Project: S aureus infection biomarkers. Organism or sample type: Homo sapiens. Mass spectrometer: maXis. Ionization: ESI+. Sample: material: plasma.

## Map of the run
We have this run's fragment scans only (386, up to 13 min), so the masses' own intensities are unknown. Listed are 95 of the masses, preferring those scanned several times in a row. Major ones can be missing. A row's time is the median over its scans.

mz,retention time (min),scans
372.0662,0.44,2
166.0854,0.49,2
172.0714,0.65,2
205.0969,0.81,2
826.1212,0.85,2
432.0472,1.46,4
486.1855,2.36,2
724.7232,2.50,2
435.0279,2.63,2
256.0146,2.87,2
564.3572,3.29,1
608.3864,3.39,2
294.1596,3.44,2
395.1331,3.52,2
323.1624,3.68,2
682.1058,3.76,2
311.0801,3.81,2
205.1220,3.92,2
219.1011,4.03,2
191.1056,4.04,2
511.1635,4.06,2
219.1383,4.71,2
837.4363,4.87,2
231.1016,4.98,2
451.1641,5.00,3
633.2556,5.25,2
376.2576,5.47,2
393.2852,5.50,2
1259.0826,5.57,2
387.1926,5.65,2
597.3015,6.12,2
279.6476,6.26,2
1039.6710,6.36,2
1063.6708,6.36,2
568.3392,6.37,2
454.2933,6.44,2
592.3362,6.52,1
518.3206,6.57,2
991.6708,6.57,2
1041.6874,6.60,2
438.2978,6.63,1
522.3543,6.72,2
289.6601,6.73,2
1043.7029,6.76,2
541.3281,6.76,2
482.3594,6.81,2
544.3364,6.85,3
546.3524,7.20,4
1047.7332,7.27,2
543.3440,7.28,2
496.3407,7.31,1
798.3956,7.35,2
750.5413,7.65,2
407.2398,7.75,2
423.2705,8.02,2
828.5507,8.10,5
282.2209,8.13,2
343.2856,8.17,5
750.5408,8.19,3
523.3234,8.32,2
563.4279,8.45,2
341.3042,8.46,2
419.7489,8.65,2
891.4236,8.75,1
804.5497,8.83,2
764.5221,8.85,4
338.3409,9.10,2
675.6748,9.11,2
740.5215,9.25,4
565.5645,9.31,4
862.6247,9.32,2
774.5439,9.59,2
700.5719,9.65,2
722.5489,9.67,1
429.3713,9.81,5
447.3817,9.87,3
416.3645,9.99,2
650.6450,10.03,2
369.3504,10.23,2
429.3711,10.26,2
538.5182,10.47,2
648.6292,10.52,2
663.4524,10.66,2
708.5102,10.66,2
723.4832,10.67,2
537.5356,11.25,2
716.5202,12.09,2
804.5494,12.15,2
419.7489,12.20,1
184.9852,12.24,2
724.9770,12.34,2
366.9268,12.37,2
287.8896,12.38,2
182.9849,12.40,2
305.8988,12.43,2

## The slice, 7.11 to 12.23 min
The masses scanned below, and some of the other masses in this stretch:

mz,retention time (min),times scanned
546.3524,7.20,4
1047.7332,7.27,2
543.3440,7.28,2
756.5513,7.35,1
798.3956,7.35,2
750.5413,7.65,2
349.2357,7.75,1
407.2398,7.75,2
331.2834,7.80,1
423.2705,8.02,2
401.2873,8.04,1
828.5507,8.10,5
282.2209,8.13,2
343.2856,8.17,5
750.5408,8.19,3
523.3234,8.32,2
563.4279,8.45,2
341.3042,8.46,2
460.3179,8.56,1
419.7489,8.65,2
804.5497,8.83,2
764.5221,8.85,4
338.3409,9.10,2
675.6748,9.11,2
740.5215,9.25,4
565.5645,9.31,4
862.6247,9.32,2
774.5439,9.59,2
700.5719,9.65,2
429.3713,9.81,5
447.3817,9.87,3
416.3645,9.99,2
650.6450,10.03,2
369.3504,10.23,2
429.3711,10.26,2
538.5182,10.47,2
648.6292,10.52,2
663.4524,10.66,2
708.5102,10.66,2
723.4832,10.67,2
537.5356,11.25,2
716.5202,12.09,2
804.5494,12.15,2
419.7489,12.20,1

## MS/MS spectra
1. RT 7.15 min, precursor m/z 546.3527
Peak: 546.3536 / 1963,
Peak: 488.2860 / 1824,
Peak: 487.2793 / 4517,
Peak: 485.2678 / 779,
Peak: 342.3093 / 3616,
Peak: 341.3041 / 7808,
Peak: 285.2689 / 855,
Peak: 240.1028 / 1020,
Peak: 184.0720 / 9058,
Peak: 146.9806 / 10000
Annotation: The ion is C26H54NNaO7P+. Confidence 1.00.
Fragment ions:
146.9806 C2H5NaO4P+
341.3041 C21H41O3+
487.2793 C23H45NaO7P+
546.3536 C26H54NNaO7P+ precursor

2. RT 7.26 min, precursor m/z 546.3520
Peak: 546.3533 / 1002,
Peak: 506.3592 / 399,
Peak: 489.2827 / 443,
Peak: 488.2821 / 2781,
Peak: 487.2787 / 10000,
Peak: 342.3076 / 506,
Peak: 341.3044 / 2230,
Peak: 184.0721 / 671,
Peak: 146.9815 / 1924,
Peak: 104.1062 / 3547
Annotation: C26H54NO7P, seen as [M+Na]+: LPC 18:0.
Fragment ions:
104.1062 C5H14NO+
146.9815 C2H5NaO4P+
341.3044 C21H41O3+
487.2787 C23H45NaO7P+
546.3533 C26H54NNaO7P+ precursor

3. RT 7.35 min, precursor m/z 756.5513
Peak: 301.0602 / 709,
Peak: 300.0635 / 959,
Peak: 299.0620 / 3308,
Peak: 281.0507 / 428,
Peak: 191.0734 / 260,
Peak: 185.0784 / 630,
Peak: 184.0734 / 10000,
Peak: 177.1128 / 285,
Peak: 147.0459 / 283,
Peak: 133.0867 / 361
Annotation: [M+H]+ of PC 34:3, C42H78NO8P (rule-based lipid annotation).
Fragment ions:
184.0734 C5H15NO4P+
301.0602 C16H14O4P+

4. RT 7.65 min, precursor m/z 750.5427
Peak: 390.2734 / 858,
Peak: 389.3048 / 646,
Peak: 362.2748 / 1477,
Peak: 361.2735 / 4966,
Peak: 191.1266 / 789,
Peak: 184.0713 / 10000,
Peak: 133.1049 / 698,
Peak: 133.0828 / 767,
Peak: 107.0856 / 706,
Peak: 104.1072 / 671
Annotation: Best ion formula, uncertain: C43H77NO7P+. Confidence 0.89.
Fragment ions:
104.1072 C5H14NO+
107.0856 C8H11+
191.1266 C9H19O4+
361.2735 C23H37O3+
389.3048 C25H41O3+
390.2734 C20H41NO4P+

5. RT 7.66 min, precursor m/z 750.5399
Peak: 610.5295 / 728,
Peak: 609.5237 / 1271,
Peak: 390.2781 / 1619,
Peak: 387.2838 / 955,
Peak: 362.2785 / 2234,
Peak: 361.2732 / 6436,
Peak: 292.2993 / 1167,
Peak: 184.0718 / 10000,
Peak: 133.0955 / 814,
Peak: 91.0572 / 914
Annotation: The ion is C43H77NO7P+. Confidence 1.00.
Fragment ions:
184.0718 C5H15NO4P+
292.2993 C20H38N+
361.2732 C23H37O3+
390.2781 C27H36NO+
609.5237 C41H69O3+
610.5295 C37H73NO3P+

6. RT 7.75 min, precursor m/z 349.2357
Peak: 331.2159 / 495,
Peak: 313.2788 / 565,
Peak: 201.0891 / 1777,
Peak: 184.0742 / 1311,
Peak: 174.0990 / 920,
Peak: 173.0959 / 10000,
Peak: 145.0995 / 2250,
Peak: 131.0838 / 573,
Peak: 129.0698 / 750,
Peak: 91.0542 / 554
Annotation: Low-mass fragments fit 129.0698 C10H9+, 91.0542 C7H7+.

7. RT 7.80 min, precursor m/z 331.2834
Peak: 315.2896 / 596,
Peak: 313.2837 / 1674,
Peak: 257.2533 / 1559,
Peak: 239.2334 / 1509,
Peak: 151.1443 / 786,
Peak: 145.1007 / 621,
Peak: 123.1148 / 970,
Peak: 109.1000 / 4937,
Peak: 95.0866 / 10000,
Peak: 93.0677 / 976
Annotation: The ion is C19H39O4+. A better scan would help confirm this.

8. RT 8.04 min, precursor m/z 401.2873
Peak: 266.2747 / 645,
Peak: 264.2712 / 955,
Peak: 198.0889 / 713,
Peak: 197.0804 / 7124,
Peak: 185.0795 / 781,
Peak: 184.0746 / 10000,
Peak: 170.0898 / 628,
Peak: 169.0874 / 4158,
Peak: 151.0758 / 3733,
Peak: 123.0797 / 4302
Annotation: Low-mass fragments fit 151.0758 C9H11O2+.

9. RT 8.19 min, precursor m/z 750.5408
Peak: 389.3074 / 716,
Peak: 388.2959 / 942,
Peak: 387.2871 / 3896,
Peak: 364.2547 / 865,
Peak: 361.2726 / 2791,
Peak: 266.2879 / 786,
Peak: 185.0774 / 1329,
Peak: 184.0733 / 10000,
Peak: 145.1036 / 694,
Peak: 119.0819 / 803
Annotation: The ion is C43H77NO7P+. Confidence 0.99.
Fragment ions:
184.0733 C5H15NO4P+
361.2726 C23H37O3+
387.2871 C25H39O3+

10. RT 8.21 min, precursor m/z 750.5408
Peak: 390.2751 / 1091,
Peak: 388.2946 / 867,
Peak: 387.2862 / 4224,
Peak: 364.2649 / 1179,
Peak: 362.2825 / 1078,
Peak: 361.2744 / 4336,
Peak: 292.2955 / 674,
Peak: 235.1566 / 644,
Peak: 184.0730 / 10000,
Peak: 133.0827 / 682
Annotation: The ion is C43H77NO7P+. Confidence 0.95.
Fragment ions:
184.0730 C5H15NO4P+
361.2744 C23H37O3+
387.2862 C25H39O3+
388.2946 C21H43NO3P+

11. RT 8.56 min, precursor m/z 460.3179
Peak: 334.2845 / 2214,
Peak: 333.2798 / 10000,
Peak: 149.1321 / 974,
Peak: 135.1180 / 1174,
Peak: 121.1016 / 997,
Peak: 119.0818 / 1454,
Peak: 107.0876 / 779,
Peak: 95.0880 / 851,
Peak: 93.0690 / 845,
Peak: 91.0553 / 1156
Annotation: Low-mass fragments fit 149.1321 C11H17+, 121.1016 C9H13+, 93.0690 C7H9+.

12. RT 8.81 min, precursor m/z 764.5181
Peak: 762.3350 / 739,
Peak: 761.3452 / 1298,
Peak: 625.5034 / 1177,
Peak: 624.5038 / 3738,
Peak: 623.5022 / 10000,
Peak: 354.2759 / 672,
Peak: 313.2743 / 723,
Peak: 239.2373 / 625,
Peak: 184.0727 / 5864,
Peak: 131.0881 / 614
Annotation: The ion is C43H75NO8P+. Confidence 0.99.
Fragment ions:
184.0727 C5H15NO4P+
239.2373 C16H31O+
313.2743 C19H37O3+
623.5022 C41H67O4+

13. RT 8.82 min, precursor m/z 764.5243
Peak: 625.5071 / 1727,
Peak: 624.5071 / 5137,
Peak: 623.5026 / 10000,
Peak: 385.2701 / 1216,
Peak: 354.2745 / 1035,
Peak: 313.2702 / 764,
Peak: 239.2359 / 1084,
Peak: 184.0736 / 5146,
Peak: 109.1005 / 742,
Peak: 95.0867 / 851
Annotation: The ion is C43H75NO8P+. Confidence 0.99.
Fragment ions:
109.1005 C8H13+
184.0736 C5H15NO4P+
239.2359 C16H31O+
354.2745 C17H41NO4P+
623.5026 C41H67O4+
624.5071 C37H71NO4P+

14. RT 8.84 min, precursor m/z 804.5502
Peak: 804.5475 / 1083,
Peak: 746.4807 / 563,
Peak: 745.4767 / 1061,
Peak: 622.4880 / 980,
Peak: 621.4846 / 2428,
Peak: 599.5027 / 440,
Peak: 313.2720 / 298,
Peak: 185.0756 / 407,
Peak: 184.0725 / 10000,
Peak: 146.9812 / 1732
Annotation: [M+H]+ of PC 38:7, C46H78NO8P. Confidence 0.94.
Fragment ions:
184.0725 C5H15NO4P+
599.5027 C39H67O4+
745.4767 C43H70O8P+
804.5475 C46H79NO8P+ precursor

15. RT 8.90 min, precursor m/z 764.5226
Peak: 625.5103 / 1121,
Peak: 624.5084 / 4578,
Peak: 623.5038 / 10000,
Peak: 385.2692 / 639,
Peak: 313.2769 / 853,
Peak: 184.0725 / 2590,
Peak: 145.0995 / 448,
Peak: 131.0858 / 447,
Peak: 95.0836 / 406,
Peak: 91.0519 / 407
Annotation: The ion is C43H75NO8P+. Confidence 0.99.
Fragment ions:
131.0858 C10H11+
184.0725 C5H15NO4P+
385.2692 C18H42O6P+
623.5038 C41H67O4+

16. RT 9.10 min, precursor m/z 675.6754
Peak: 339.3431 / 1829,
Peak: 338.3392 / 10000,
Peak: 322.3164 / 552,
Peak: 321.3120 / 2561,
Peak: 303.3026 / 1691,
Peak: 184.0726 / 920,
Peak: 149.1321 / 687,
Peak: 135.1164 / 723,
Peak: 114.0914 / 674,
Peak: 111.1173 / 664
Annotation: The ion is C44H87N2O2+. Confidence 1.00.
Fragment ions:
111.1173 C8H15+
114.0914 C6H12NO+
135.1164 C10H15+
149.1321 C11H17+
303.3026 C22H39+
321.3120 C22H41O+
338.3392 C22H44NO+

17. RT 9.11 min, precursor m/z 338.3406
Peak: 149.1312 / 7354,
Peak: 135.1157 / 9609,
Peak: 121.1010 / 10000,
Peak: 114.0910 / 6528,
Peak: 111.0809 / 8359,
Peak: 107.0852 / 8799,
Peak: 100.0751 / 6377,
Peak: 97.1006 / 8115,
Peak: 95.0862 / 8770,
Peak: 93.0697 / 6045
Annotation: Tentative: FA 22:1 amide (C22H43NO, [M+H]+).
Fragment ions:
95.0862 C7H11+
97.1006 C7H13+
100.0751 C5H10NO+
107.0852 C8H11+
114.0910 C6H12NO+
121.1010 C9H13+
135.1157 C10H15+
149.1312 C11H17+

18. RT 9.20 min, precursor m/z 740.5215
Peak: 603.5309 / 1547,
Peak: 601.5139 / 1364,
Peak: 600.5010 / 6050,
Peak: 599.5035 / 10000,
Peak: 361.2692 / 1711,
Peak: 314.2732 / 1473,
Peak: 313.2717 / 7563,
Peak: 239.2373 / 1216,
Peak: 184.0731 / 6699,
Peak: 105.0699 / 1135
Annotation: The ion is C41H75NO8P+. Confidence 1.00. Likely class: Glycerophospholipids.
Fragment ions:
105.0699 C8H9+
184.0731 C5H15NO4P+
239.2373 C16H31O+
313.2717 C19H37O3+
599.5035 C39H67O4+
601.5139 C39H69O4+
603.5309 C39H71O4+

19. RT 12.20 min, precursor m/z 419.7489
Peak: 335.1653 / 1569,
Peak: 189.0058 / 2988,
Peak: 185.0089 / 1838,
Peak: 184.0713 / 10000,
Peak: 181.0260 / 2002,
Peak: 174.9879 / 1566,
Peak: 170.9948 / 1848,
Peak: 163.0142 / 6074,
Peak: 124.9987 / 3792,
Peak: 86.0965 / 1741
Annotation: Low-mass fragments fit 86.0965 C5H12N+.

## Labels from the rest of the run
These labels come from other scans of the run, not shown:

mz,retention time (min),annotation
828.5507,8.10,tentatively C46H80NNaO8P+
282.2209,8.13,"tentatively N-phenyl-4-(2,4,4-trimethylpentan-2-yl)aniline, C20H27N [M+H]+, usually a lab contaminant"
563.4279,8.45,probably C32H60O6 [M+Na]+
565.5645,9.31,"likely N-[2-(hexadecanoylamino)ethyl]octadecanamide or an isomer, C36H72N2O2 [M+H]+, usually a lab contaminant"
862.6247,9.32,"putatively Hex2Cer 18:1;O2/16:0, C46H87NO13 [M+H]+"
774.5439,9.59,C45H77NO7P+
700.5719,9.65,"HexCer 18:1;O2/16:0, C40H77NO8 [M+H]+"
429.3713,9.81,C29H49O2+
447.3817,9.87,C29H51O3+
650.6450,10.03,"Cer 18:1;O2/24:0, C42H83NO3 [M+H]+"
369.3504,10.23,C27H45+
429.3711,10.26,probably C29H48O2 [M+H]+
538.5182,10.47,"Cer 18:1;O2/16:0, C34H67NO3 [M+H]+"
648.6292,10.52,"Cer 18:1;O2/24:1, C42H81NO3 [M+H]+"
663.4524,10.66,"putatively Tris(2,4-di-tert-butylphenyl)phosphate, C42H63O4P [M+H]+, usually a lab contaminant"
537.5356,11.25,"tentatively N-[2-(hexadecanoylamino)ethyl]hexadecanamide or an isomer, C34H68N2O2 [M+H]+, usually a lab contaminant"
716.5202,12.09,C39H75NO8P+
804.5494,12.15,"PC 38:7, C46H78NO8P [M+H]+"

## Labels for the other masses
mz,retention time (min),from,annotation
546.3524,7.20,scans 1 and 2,"putatively LPC 18:0, C26H54NO7P [M+Na]+"
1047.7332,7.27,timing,probably [2M+H]+ of the molecule that gives 546.3524 (putatively LPC 18:0)
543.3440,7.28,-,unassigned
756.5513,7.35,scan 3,"PC 34:3, C42H78NO8P [M+H]+"
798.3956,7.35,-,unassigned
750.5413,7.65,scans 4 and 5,tentatively C43H77NO7P+
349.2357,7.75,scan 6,unassigned
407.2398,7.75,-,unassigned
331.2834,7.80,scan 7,probably C19H39O4+
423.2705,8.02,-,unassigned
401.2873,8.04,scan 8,unassigned
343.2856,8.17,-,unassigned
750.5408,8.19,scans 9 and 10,C43H77NO7P+
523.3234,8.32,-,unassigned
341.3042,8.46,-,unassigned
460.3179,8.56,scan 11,unassigned
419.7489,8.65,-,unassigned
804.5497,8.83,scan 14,"PC 38:7, C46H78NO8P [M+H]+"
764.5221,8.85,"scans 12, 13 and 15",C43H75NO8P+
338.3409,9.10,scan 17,"tentatively FA 22:1 amide or an isomer, C22H43NO [M+H]+, usually a lab contaminant"
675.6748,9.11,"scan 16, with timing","probably [2M+H]+ of the molecule that gives 338.3409 (tentatively FA 22:1 amide or an isomer), usually a lab contaminant"
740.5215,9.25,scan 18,C41H75NO8P+
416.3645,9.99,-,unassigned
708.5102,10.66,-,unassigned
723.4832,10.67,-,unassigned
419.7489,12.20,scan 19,unassigned

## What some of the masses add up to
- At 7.20 min, 2 masses probably come from one molecule, putatively LPC 18:0 (C26H54NO7P): 546.3524 [M+Na]+ and 1047.7332 [2M+H]+.
- At 9.10 min, 2 masses probably come from one molecule, tentatively FA 22:1 amide or an isomer (C22H43NO), usually a lab contaminant: 338.3409 [M+H]+ and 675.6748 [2M+H]+.